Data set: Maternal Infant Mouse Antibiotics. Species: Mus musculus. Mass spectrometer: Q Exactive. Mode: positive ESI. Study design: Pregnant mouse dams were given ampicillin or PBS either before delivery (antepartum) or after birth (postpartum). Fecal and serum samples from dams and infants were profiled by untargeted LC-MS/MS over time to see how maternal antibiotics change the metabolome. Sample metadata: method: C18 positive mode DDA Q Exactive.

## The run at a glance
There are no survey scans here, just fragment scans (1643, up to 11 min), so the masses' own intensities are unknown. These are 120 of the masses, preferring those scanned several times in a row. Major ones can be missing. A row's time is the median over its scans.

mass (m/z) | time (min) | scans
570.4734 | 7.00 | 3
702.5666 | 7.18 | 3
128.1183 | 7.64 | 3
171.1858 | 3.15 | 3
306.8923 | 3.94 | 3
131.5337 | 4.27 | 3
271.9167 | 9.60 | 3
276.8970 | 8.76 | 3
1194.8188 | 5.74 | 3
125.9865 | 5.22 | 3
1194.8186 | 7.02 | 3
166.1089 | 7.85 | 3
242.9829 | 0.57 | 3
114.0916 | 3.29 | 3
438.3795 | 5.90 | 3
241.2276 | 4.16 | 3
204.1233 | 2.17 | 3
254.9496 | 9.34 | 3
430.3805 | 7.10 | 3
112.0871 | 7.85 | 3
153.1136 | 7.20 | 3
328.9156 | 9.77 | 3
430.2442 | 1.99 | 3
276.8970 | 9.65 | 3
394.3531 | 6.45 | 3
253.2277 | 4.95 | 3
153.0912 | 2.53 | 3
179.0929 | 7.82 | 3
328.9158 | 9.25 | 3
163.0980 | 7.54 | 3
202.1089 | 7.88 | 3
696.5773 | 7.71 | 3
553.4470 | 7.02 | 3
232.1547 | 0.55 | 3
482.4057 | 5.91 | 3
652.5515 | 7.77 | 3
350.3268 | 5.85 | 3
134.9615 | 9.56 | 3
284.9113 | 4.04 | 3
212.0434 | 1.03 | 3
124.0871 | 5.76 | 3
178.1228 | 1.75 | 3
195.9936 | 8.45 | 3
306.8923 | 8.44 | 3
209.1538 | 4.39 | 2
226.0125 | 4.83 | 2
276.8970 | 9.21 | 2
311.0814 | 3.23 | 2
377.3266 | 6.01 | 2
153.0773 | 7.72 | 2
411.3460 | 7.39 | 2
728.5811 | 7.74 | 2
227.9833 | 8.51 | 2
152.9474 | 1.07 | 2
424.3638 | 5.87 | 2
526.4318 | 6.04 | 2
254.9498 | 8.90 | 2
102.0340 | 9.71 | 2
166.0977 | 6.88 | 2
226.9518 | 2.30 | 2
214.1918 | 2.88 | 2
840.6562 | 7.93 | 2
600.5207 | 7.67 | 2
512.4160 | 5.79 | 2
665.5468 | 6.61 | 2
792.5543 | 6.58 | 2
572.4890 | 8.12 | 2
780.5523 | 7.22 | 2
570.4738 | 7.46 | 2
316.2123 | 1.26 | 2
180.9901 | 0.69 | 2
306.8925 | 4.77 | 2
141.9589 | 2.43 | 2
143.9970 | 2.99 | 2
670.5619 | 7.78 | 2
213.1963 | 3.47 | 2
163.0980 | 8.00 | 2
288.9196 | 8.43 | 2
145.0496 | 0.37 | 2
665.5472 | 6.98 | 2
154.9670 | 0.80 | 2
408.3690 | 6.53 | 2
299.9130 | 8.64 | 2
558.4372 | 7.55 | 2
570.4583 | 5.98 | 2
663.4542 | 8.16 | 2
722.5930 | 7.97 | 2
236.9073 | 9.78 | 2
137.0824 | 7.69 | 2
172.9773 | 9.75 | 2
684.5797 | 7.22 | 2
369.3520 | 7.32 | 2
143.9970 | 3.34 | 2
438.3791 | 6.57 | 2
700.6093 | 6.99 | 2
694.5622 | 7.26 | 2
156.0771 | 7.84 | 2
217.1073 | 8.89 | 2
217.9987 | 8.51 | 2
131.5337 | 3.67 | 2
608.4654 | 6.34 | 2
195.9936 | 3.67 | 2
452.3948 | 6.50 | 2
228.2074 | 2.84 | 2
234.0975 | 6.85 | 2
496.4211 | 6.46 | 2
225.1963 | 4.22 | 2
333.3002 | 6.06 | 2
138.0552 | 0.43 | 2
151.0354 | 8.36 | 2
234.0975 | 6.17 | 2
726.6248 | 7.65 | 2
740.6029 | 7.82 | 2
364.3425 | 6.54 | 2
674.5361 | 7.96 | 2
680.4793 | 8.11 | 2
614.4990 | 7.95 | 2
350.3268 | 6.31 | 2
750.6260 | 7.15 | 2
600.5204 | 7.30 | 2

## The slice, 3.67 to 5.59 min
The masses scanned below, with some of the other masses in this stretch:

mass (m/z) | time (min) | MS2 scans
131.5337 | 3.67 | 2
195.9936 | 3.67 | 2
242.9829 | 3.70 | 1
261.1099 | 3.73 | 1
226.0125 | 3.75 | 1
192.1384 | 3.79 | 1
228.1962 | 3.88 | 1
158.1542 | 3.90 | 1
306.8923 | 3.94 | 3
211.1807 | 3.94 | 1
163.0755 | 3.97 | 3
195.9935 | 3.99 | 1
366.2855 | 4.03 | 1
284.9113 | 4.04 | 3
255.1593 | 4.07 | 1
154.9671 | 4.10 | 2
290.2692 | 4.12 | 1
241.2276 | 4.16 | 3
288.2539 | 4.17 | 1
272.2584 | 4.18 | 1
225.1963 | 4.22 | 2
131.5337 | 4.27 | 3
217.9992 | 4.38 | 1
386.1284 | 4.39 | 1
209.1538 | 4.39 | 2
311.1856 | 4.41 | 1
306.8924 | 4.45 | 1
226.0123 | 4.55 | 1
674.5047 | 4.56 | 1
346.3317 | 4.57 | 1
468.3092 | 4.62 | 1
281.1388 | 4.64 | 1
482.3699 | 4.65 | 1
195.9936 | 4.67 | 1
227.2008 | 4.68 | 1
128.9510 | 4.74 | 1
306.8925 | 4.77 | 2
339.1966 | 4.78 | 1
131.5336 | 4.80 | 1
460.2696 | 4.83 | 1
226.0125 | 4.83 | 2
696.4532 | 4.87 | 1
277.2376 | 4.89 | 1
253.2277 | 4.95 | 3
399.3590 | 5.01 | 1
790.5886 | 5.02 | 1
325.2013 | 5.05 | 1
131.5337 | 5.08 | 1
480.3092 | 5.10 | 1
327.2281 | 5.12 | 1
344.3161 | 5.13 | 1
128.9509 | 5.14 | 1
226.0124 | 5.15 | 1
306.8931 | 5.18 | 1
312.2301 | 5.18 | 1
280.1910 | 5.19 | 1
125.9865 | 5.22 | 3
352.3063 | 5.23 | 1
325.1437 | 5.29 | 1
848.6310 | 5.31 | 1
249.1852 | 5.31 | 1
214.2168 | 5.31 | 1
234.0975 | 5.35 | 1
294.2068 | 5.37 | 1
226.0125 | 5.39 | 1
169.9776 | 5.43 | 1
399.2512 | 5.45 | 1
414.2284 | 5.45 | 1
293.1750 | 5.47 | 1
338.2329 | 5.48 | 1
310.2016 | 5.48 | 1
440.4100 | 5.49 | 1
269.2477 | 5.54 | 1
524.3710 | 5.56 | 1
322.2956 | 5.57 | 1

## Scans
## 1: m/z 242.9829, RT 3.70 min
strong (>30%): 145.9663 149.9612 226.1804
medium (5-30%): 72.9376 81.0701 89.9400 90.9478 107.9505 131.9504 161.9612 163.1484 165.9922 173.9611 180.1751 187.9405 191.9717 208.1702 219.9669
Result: Unknown.

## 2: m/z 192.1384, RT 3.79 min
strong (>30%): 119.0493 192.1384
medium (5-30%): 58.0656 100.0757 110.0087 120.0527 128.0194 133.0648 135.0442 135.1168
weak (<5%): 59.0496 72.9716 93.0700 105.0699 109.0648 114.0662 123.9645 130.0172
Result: Composition C12H18NO+; not identified further. Confidence 1.00.
Assigned peaks: 58.0656: C3H8N+ loss of C9H10O | 100.0757: C5H10NO+ loss of C7H8 | 119.0493: C8H7O+ loss of C4H11N | 133.0648: C9H9O+ loss of C3H9N | 135.1168: C10H15+ loss of C2H3NO | 192.1384: C12H18NO+ (precursor)

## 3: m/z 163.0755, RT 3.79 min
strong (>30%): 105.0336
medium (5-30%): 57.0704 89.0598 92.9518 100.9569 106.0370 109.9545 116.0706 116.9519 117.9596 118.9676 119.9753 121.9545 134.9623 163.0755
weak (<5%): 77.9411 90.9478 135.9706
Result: Composition C10H11O2+; not identified further. Possibly formed in the source. Confidence 0.97.
Assigned peaks: 105.0336: C7H5O+ loss of C3H6O | 163.0755: C10H11O2+ (precursor)

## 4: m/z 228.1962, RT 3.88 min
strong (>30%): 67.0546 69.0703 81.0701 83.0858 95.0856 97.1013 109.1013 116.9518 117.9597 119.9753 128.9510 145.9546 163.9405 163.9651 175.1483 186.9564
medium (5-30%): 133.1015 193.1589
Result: Composition C13H26NO2+; not identified further. Confidence 0.99. Class: Carboxylic acids and derivatives.
Assigned peaks: 67.0546: C5H7+ loss of C8H19NO2 | 69.0703: C5H9+ loss of C8H17NO2 | 81.0701: C6H9+ loss of C7H17NO2 | 83.0858: C6H11+ loss of C7H15NO2 | 95.0856: C7H11+ loss of C6H15NO2 | 97.1013: C7H13+ loss of C6H13NO2 | 109.1013: C8H13+ loss of C5H13NO2 | 133.1015: C10H13+ | 175.1483: C13H19+ loss of 2 H2O + NH3 | 193.1589: C13H21O+ loss of H2O + NH3

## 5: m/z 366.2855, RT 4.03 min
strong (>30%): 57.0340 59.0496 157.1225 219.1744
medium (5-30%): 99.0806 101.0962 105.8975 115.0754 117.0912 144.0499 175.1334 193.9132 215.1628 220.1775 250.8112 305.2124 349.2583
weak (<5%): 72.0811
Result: Ion C18H40NO6+, likely [M+NH4]+ of C18H36O6; structure open. Confidence 0.95.
Structure candidates for C18H36O6 [M+NH4]+, most likely first: C=CCOCC(C)OCC(C)OCC(C)OCC(C)OCC(C)O: 38% | C=CCOC(C)COC(C)COC(C)COC(C)COC(C)CO: 17% | CC1COC(C)COC(C)COC(C)COC(C)COC(C)CO1: 16% | none of these: 29%
Assigned peaks: 57.0340: C3H5O+ | 59.0496: C3H7O+ | 99.0806: C6H11O+ | 101.0962: C6H13O+ | 115.0754: C6H11O2+ | 117.0912: C6H13O2+ | 157.1225: C9H17O2+ | 175.1334: C9H19O3+ loss of C9H21NO3 | 219.1744: C15H23O+ | 349.2583: C18H37O6+ loss of NH3

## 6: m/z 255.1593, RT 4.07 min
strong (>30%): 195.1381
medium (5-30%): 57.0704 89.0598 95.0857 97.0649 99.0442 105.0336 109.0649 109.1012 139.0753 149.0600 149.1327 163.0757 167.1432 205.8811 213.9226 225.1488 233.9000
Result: Ion C14H23O4+, likely [M+H]+ of C14H22O4; structure open. Confidence 0.93.
Assigned peaks: 57.0704: C4H9+ loss of C10H14O4 | 95.0857: C7H11+ loss of C7H12O4 | 97.0649: C6H9O+ loss of C8H14O3 | 99.0442: C5H7O2+ loss of C9H16O2 | 105.0336: C7H5O+ | 109.0649: C7H9O+ loss of C7H14O3 | 109.1012: C8H13+ loss of C6H10O4 | 139.0753: C8H11O2+ loss of C6H12O2 | 149.1327: C11H17+ loss of C3H6O4 | 167.1432: C11H19O+ loss of C3H4O3 | 195.1381: C12H19O2+ loss of C2H4O2 | 225.1488: C13H21O3+ loss of CH2O

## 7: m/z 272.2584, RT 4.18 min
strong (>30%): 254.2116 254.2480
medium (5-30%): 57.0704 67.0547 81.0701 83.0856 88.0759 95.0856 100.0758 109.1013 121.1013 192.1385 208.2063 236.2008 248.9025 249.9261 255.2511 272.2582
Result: Composition C16H34NO2+; not identified further. Confidence 0.97.
Structure candidates for C16H33NO2 [M+H]+, most likely first: 9-hydroxyhexadecanamide, CCCCCCCC(O)CCCCCCCC(N)=O: 17% | 3-dehydrohexadecasphinganine, CCCCCCCCCCCCCC(=O)C(N)CO: 10% | none of these: 73%
Assigned peaks: 57.0704: C4H9+ | 67.0547: C5H7+ | 81.0701: C6H9+ | 83.0856: C6H11+ loss of C10H23NO2 | 88.0759: C4H10NO+ loss of C12H24O | 95.0856: C7H11+ | 100.0758: C5H10NO+ loss of C11H24O | 109.1013: C8H13+ | 121.1013: C9H13+ | 208.2063: C14H26N+ | 254.2480: C16H32NO+ loss of H2O | 272.2582: C16H34NO2+ (precursor)

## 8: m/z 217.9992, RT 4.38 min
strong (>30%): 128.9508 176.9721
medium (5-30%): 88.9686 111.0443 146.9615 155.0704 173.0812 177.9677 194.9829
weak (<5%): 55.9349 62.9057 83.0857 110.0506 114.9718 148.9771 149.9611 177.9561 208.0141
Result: Likely inorganic or metal-containing ion. Confidence 0.80.

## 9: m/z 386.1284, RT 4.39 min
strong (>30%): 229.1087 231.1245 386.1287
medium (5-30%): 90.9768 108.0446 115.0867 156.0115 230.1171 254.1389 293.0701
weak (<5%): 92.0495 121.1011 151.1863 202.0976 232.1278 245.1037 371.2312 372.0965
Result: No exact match. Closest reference: Sulfapyrazole, Cc1cc(NS(=O)(=O)c2ccc(N)cc2)n(-c2ccccc2)n1 ([M+H]+ 329.1067), shifted by +57.0215 (+C2H3NO). Formula C18H19N5O3S, [M+H]+. The formula is firmer than the structure.
Assigned peaks: 92.0495: C6H6N+ | 108.0446: C6H6NO+ | 156.0115: C6H6NO2S+ | 202.0976: C11H12N3O+ loss of C7H8N2O2S | 229.1087: C12H13N4O+ loss of C6H7NO2S | 230.1171: C14H16NO2+ loss of C4H4N4OS | 231.1245: C12H15N4O+ loss of C6H5NO2S | 293.0701: C12H13N4O3S+ loss of C6H7N | 386.1287: C18H20N5O3S+ (precursor)

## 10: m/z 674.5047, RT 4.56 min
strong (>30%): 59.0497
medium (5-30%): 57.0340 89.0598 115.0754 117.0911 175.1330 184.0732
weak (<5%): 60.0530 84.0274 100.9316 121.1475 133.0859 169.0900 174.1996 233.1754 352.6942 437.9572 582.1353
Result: [M+NH4]+ of C33H68O12: PPG (11), CC(O)COC(C)COC(C)COC(C)COC(C)COC(C)COC(C)COC(C)COC(C)COC(C)COC(C)CO. Confidence 0.92. Class: Organooxygen compounds.
Structure candidates for C33H68O12 [M+NH4]+, most likely first: PPG (11), CC(O)COC(C)COC(C)COC(C)COC(C)COC(C)COC(C)COC(C)COC(C)COC(C)COC(C)CO: 92% | none of these: 8%
Assigned peaks: 57.0340: C3H5O+ | 59.0497: C3H7O+ | 89.0598: C4H9O2+ | 115.0754: C6H11O2+ | 117.0911: C6H13O2+ | 175.1330: C9H19O3+ | 233.1754: C12H25O4+

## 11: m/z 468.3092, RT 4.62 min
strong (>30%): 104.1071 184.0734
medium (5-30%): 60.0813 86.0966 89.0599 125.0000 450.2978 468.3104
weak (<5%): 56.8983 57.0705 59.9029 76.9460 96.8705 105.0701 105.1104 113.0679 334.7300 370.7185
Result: LPC 14:0, C22H46NO7P, [M+H]+; lysophosphatidylcholine by its class-specific fragments. The spectrum gives chain length, not branching or attachment site.
Assigned peaks: 60.0813: C3H10N+ | 86.0966: C5H12N+ | 89.0599: C4H9O2+ | 104.1071: C5H14NO+ | 105.0701: C8H9+ | 125.0000: C2H6O4P+ | 184.0734: C5H15NO4P+ | 450.2978: C22H45NO6P+ loss of H2O | 468.3104: C22H47NO7P+ (precursor)

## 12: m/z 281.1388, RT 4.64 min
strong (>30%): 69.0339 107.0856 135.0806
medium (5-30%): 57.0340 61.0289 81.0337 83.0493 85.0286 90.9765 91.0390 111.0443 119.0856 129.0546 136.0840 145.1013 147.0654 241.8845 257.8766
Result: Composition C15H21O5+; not identified further. Confidence 1.00.
Structure candidates for C15H22O6 [M+H-H2O]+, most likely first: Cc1ccc(C2OC(CO)C(O)C(C(O)CO)O2)cc1C: 27% | Cc1ccc(C2OCC(O)C(C(O)C(O)CO)O2)cc1C: 9% | Cc1ccc(C2OCC(O)C(C(O)C(O)CO)O2)c(C)c1: 7% | none of these: 57%
Assigned peaks: 57.0340: C3H5O+ | 61.0289: C2H5O2+ | 69.0339: C4H5O+ | 81.0337: C5H5O+ | 83.0493: C5H7O+ loss of C10H14O4 | 85.0286: C4H5O2+ loss of C11H16O3 | 91.0390: C3H7O3+ loss of C12H14O2 | 107.0856: C8H11+ loss of C7H10O5 | 111.0443: C6H7O2+ loss of C9H14O3 | 119.0856: C9H11+ loss of C6H10O5 | 129.0546: C6H9O3+ loss of C9H12O2 | 135.0806: C9H11O+ loss of C6H10O4 | 145.1013: C11H13+ loss of C4H8O5 | 147.0654: C6H11O4+ loss of C9H10O

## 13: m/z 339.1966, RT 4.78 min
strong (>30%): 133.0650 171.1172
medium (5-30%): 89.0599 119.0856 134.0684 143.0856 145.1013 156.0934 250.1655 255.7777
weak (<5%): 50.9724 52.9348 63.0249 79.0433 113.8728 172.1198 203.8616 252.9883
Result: Composition C22H27O3+; not identified further. Confidence 1.00. Class: Benzene and substituted derivatives.
Assigned peaks: 119.0856: C9H11+ | 133.0650: C9H9O+ | 143.0856: C11H11+ loss of C11H16O3 | 145.1013: C11H13+ loss of C11H14O3 | 171.1172: C13H15+ loss of C9H12O3

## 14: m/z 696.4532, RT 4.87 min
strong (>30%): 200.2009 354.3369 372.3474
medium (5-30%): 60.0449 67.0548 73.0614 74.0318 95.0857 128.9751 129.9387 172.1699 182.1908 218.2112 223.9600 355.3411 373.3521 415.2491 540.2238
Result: Probably Hex2Cer 22:0;O2, C34H65NO13, as [M+H]+. Confidence 0.79.
Assigned peaks: 60.0449: C2H6NO+ | 67.0548: C5H7+ | 95.0857: C7H11+ | 172.1699: C10H22NO+ | 182.1908: C12H24N+ | 200.2009: C12H26NO+ | 218.2112: C12H28NO2+ | 354.3369: C22H44NO2+ | 372.3474: C22H46NO3+

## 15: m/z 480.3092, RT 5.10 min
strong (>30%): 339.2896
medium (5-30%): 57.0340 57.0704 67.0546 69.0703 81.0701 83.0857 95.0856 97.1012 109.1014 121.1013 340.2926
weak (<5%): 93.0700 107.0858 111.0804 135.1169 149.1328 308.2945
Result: Fragments are those of a lysophosphatidylethanolamine. Mass fits LPE 18:1, C23H46NO7P, as [M+H]+. The chain is known only by its carbons and double bonds.
Assigned peaks: 57.0340: C3H5O+ | 57.0704: C4H9+ | 67.0546: C5H7+ | 69.0703: C5H9+ | 81.0701: C6H9+ | 83.0857: C6H11+ | 95.0856: C7H11+ | 97.1012: C7H13+ | 109.1014: C8H13+ | 121.1013: C9H13+ | 339.2896: C21H39O3+ loss of C2H8NO4P

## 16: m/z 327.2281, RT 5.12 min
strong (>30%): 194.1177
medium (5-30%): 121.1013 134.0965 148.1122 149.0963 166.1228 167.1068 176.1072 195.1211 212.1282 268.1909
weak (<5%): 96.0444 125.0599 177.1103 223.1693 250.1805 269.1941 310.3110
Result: Ion C17H31N2O4+, likely [M+NH4]+ of C17H27NO4; structure open. Confidence 0.99.
Assigned peaks: 121.1013: C9H13+ | 134.0965: C9H12N+ loss of C8H19NO4 | 148.1122: C10H14N+ loss of C7H17NO4 | 149.0963: C10H13O+ loss of C7H18N2O3 | 166.1228: C10H16NO+ loss of C7H15NO3 | 167.1068: C10H15O2+ loss of C7H16N2O2 | 176.1072: C11H14NO+ | 194.1177: C11H16NO2+ loss of C6H15NO2 | 212.1282: C11H18NO3+ loss of C6H13NO | 250.1805: C15H24NO2+ loss of C2H7NO2 | 268.1909: C15H26NO3+ loss of C2H5NO

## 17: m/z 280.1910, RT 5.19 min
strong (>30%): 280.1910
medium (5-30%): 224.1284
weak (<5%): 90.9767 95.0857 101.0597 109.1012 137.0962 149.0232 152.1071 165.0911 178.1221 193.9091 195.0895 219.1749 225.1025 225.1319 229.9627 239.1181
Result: Composition C16H26NO3+; not identified further. Confidence 0.99.
Assigned peaks: 101.0597: C5H9O2+ loss of C11H17NO | 109.1012: C8H13+ loss of C8H13NO3 | 137.0962: C9H13O+ loss of C7H13NO2 | 152.1071: C9H14NO+ loss of C7H12O2 | 165.0911: C10H13O2+ loss of C6H13NO | 178.1221: C11H16NO+ loss of C5H10O2 | 219.1749: C15H23O+ loss of CH3NO2 | 224.1284: C12H18NO3+ loss of C4H8 | 280.1910: C16H26NO3+ (precursor)

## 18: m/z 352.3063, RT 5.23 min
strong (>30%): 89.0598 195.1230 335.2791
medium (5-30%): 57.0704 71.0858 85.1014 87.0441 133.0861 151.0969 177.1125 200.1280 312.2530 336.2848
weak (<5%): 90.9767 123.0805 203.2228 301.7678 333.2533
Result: Ion C18H42NO5+, likely [M+NH4]+ of C18H38O5; structure open. Confidence 0.94. Class: Organooxygen compounds.
Structure candidates for C18H38O5 [M+NH4]+, most likely first: 2-[2-[2-(2-decoxyethoxy)ethoxy]ethoxy]ethanol, CCCCCCCCCCOCCOCCOCCOCCO: 37% | 2-[2-[2-[2-(8-methylnonoxy)ethoxy]ethoxy]ethoxy]ethanol, CC(C)CCCCCCCOCCOCCOCCOCCO: 5% | none of these: 58%
Assigned peaks: 57.0704: C4H9+ | 71.0858: C5H11+ | 85.1014: C6H13+ | 87.0441: C4H7O2+ | 123.0805: C8H11O+ | 151.0969: C6H15O4+ | 195.1230: C8H19O5+ loss of C10H23N | 335.2791: C18H39O5+ loss of NH3

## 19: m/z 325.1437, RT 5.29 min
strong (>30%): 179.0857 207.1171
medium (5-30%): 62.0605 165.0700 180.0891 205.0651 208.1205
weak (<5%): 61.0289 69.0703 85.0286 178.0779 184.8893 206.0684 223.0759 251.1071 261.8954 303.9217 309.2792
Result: Composition C20H21O4+; not identified further. Confidence 1.00.
Assigned peaks: 165.0700: C13H9+ loss of C7H12O4 | 179.0857: C14H11+ loss of C6H10O4 | 205.0651: C15H9O+ loss of C5H12O3 | 207.1171: C16H15+ loss of C4H6O4 | 251.1071: C17H15O2+ loss of C3H6O2

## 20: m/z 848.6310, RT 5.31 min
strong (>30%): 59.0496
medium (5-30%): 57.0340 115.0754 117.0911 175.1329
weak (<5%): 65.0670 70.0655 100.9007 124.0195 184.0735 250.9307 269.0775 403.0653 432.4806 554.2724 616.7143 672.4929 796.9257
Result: [M+NH4]+ of C42H86O15, probably CC(O)COC(C)COC(C)COC(C)COC(C)COC(C)COC(C)COC(C)COC(C)COC(C)COC(C)COC(C)COC(C)COC(C)CO. Confidence 0.78. Class: Organooxygen compounds.
Structure candidates for C42H86O15 [M+NH4]+, most likely first: CC(O)COC(C)COC(C)COC(C)COC(C)COC(C)COC(C)COC(C)COC(C)COC(C)COC(C)COC(C)COC(C)COC(C)CO: 78% | none of these: 22%
Assigned peaks: 57.0340: C3H5O+ | 59.0496: C3H7O+ | 115.0754: C6H11O2+ | 117.0911: C6H13O2+ | 175.1329: C9H19O3+

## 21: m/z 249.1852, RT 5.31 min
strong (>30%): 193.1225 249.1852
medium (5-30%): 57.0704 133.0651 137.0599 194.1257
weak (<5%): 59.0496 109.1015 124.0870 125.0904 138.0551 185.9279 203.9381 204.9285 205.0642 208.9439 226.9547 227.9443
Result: Ion C16H25O2+, likely [M+H]+ of C16H24O2; structure open. Confidence 0.97.
Structure candidates for C16H24O2 [M+H]+, most likely first: 3',5'-Bis(tert-butyl)-4'-hydroxyacetophenone, CC(=O)c1cc(C(C)(C)C)c(O)c(C(C)(C)C)c1: 42% | 1-(3,5-dibutyl-4-hydroxyphenyl)ethanone, CCCCc1cc(C(C)=O)cc(CCCC)c1O: 3% | none of these: 55%
Assigned peaks: 57.0704: C4H9+ loss of C12H16O2 | 133.0651: C9H9O+ loss of C7H16O | 137.0599: C8H9O2+ loss of C8H16 | 193.1225: C12H17O2+ loss of C4H8 | 249.1852: C16H25O2+ (precursor)

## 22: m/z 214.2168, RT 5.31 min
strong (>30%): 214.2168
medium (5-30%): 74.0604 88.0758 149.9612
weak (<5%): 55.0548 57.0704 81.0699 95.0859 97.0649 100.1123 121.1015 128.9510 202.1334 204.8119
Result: Composition C13H28NO+; not identified further. Confidence 0.93.
Structure candidates for C13H27NO [M+H]+, most likely first: Tridecanamide, CCCCCCCCCCCCC(N)=O: 19% | none of these: 81%
Assigned peaks: 55.0548: C4H7+ loss of C9H21NO | 57.0704: C4H9+ loss of C9H19NO | 74.0604: C3H8NO+ loss of C10H20 | 81.0699: C6H9+ | 88.0758: C4H10NO+ loss of C9H18 | 95.0859: C7H11+ | 97.0649: C6H9O+ | 100.1123: C6H14N+ loss of C7H14O | 214.2168: C13H28NO+ (precursor)

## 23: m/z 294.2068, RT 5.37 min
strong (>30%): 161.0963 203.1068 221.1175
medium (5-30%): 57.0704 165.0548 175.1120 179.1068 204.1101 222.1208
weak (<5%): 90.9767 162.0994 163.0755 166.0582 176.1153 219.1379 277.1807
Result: Composition C17H28NO3+; not identified further. Confidence 1.00. Class: Benzene and substituted derivatives.
Assigned peaks: 57.0704: C4H9+ | 161.0963: C11H13O+ loss of C6H15NO2 | 165.0548: C9H9O3+ loss of C8H19N | 175.1120: C12H15O+ loss of C5H13NO2 | 179.1068: C11H15O2+ loss of C6H13NO | 221.1175: C13H17O3+ loss of C4H11N

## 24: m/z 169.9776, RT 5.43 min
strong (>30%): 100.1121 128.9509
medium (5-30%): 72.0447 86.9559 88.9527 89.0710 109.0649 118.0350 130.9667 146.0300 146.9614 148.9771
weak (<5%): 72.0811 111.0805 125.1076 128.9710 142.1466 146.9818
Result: Reads as iron adduct ion (FeC4H6N2O2+). Confidence 0.97.

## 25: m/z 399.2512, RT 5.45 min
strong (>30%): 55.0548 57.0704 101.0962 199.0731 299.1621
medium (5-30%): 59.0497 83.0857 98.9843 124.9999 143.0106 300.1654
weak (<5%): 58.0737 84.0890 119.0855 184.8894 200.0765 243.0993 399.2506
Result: [M+H]+ of C18H39O7P: Tri(butoxyethyl)phosphate, CCCCOCCOP(=O)(OCCOCCCC)OCCOCCCC. Confidence 0.97. Class: Organic phosphoric acids and derivatives.
Structure candidates for C18H39O7P [M+H]+, most likely first: Tri(butoxyethyl)phosphate, CCCCOCCOP(=O)(OCCOCCCC)OCCOCCCC: 97% | none of these: 3%
Assigned peaks: 55.0548: C4H7+ | 57.0704: C4H9+ | 59.0497: C3H7O+ | 83.0857: C6H11+ | 98.9843: H4O4P+ | 101.0962: C6H13O+ | 124.9999: C2H6O4P+ | 143.0106: C2H8O5P+ | 199.0731: C6H16O5P+ | 299.1621: C12H28O6P+ loss of C6H12O | 399.2506: C18H40O7P+ (precursor)

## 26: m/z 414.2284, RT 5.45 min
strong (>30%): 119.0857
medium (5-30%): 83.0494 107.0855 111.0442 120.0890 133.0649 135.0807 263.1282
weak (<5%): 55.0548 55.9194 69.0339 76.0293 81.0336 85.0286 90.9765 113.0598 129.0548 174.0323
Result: Ion C24H32NO5+, likely [M+NH4]+ of C24H28O5; structure open. Confidence 0.95.
Assigned peaks: 69.0339: C4H5O+ | 83.0494: C5H7O+ | 107.0855: C8H11+ | 111.0442: C6H7O2+ | 119.0857: C9H11+ | 133.0649: C9H9O+ | 135.0807: C9H11O+ | 263.1282: C15H19O4+ loss of C9H13NO

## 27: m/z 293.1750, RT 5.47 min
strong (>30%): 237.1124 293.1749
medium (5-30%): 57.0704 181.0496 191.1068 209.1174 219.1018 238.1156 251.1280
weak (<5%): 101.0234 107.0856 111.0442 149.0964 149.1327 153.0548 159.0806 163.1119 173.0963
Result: Composition C17H25O4+; not identified further. Confidence 1.00.
Assigned peaks: 57.0704: C4H9+ | 101.0234: C4H5O3+ loss of C13H20O | 107.0856: C8H11+ loss of C9H14O4 | 111.0442: C6H7O2+ loss of C11H18O2 | 149.0964: C10H13O+ loss of C7H12O3 | 149.1327: C11H17+ loss of C6H8O4 | 153.0548: C8H9O3+ loss of C9H16O | 159.0806: C11H11O+ loss of C6H14O3 | 163.1119: C11H15O+ loss of C6H10O3 | 173.0963: C12H13O+ loss of C5H12O3 | 181.0496: C9H9O4+ loss of C8H16 | 191.1068: C12H15O2+ loss of C5H10O2 | 209.1174: C12H17O3+ loss of C5H8O | 219.1018: C13H15O3+ loss of C4H10O | 237.1124: C13H17O4+ loss of C4H8 | 251.1280: C14H19O4+ loss of C3H6 | 293.1749: C17H25O4+ (precursor)

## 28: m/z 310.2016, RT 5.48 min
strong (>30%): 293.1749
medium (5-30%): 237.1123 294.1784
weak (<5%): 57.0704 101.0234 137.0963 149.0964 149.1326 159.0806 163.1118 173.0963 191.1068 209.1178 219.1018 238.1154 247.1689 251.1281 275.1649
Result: Ion C17H28NO4+, likely [M+NH4]+ of C17H24O4; structure open. Confidence 0.98.
Assigned peaks: 57.0704: C4H9+ | 237.1123: C13H17O4+ loss of C4H11N | 293.1749: C17H25O4+ loss of NH3

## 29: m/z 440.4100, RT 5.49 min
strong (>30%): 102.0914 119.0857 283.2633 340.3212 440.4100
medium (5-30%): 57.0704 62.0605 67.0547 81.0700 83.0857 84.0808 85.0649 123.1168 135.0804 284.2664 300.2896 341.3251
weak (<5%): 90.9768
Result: Ion C27H54NO3+, likely [M+H]+ of C27H53NO3; structure open. Confidence 0.86.
Assigned peaks: 57.0704: C4H9+ | 62.0605: C2H8NO+ | 67.0547: C5H7+ | 81.0700: C6H9+ | 83.0857: C6H11+ | 84.0808: C5H10N+ | 85.0649: C5H9O+ | 102.0914: C5H12NO+ | 119.0857: C9H11+ | 123.1168: C9H15+ | 135.0804: C9H11O+ | 283.2633: C18H35O2+ loss of C9H19NO | 300.2896: C18H38NO2+ loss of C9H16O | 340.3212: C21H42NO2+ loss of C6H12O | 440.4100: C27H54NO3+ (precursor)

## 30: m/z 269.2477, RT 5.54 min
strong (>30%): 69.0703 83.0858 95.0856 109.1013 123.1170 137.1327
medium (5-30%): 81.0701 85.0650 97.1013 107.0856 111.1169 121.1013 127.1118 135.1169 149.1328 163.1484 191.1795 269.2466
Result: Ion C17H33O2+, likely [M+H]+ of C17H32O2; structure open. Confidence 0.86.
Structure candidates for C17H32O2 [M+H]+, most likely first: CC(O)CC1C(C)(O)CCC2C(C)(C)CCCC21C: 16% | none of these: 84%
Assigned peaks: 69.0703: C5H9+ | 81.0701: C6H9+ loss of C11H24O2 | 83.0858: C6H11+ loss of C11H22O2 | 85.0650: C5H9O+ loss of C12H24O | 95.0856: C7H11+ loss of C10H22O2 | 97.1013: C7H13+ loss of C10H20O2 | 107.0856: C8H11+ | 109.1013: C8H13+ loss of C9H20O2 | 111.1169: C8H15+ loss of C9H18O2 | 121.1013: C9H13+ | 123.1170: C9H15+ loss of C8H18O2 | 127.1118: C8H15O+ loss of C9H18O | 135.1169: C10H15+ | 137.1327: C10H17+ loss of C7H16O2 | 191.1795: C14H23+ | 269.2466: C17H33O2+ (precursor)

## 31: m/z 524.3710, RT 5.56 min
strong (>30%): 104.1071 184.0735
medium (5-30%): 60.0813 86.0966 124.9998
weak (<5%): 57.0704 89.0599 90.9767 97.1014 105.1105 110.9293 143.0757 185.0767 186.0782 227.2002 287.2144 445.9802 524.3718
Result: Level 3: LPC 18:0 | C26H54NO7P | [M+H]+.
Assigned peaks: 60.0813: C3H10N+ | 86.0966: C5H12N+ | 104.1071: C5H14NO+ | 124.9998: C2H6O4P+ | 184.0735: C5H15NO4P+ | 524.3718: C26H55NO7P+ (precursor)

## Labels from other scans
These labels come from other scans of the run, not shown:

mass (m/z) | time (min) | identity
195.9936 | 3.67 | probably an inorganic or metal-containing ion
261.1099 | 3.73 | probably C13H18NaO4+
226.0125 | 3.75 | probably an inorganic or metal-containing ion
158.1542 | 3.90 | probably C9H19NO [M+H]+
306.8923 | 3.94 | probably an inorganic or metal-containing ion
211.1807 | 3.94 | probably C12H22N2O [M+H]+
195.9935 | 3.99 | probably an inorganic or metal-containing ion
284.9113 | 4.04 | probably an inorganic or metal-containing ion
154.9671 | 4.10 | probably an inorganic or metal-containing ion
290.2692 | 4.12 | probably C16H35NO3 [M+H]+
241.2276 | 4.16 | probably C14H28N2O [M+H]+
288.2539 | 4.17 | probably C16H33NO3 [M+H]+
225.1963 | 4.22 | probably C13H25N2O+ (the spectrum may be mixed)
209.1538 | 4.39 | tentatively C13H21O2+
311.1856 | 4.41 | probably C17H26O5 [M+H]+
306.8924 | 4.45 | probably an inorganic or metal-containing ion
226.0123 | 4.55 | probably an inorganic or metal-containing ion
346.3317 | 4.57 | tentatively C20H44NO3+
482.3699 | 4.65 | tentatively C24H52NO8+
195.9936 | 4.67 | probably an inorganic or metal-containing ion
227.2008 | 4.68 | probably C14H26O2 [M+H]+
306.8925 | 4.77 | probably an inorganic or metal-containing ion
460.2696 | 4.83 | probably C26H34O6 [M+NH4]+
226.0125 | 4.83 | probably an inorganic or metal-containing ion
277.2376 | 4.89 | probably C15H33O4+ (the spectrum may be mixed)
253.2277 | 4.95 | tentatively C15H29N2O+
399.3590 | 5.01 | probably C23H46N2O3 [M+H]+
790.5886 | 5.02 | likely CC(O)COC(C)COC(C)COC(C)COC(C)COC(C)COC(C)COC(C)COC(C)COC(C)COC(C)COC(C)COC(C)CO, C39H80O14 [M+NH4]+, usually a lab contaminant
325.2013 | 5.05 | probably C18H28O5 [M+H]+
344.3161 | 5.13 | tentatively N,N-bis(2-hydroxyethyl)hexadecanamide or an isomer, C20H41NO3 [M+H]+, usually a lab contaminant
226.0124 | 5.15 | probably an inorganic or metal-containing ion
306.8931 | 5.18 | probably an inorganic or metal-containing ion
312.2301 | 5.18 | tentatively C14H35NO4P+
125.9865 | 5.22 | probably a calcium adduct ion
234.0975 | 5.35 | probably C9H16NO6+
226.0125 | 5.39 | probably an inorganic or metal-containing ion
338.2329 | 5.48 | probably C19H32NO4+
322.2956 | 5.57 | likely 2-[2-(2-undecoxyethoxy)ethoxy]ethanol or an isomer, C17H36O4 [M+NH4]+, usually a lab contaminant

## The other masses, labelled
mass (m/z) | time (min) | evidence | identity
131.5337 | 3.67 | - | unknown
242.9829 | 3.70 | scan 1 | unknown
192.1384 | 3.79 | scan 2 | C12H18NO+
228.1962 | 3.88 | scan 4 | C13H26NO2+
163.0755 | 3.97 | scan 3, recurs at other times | C10H11O2+ (perhaps background, or a peak's tail)
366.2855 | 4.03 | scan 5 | probably C18H36O6 [M+NH4]+
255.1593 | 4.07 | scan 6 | probably C14H22O4 [M+H]+
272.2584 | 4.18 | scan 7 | C16H34NO2+
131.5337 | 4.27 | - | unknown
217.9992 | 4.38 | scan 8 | probably an inorganic or metal-containing ion
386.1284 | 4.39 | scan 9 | probably C18H19N5O3S [M+H]+
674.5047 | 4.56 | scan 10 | PPG (11), C33H68O12 [M+NH4]+, usually a lab contaminant
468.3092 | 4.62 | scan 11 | LPC 14:0, C22H46NO7P [M+H]+
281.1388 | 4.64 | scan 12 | C15H21O5+
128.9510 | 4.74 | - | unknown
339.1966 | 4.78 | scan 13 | C22H27O3+
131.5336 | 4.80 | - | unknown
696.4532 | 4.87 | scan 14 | likely Hex2Cer 22:0;O2, C34H65NO13 [M+H]+
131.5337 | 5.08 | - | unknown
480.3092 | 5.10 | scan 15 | LPE 18:1, C23H46NO7P [M+H]+
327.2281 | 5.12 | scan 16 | probably C17H27NO4 [M+NH4]+
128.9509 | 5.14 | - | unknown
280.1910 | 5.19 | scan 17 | C16H26NO3+
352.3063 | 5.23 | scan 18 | probably C18H38O5 [M+NH4]+
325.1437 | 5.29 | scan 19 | C20H21O4+
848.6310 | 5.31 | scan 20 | likely CC(O)COC(C)COC(C)COC(C)COC(C)COC(C)COC(C)COC(C)COC(C)COC(C)COC(C)COC(C)COC(C)COC(C)CO, C42H86O15 [M+NH4]+, usually a lab contaminant
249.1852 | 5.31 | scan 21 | probably C16H24O2 [M+H]+
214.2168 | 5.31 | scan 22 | C13H28NO+
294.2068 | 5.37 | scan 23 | C17H28NO3+
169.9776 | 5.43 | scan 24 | probably an iron adduct ion
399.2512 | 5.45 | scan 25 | Tri(butoxyethyl)phosphate, C18H39O7P [M+H]+, usually a lab contaminant
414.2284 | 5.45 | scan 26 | probably C24H28O5 [M+NH4]+
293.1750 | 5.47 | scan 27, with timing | probably [M+H]+ of the molecule that gives 310.2016 (C17H24O4)
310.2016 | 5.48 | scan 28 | probably C17H24O4 [M+NH4]+
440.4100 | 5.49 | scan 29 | probably C27H53NO3 [M+H]+
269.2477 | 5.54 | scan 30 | probably C17H32O2 [M+H]+
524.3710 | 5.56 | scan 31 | LPC 18:0, C26H54NO7P [M+H]+

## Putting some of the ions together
- At 5.48 min, 2 masses probably come from one molecule, C17H24O4: 310.2016 [M+NH4]+ and 293.1750 [M+H]+.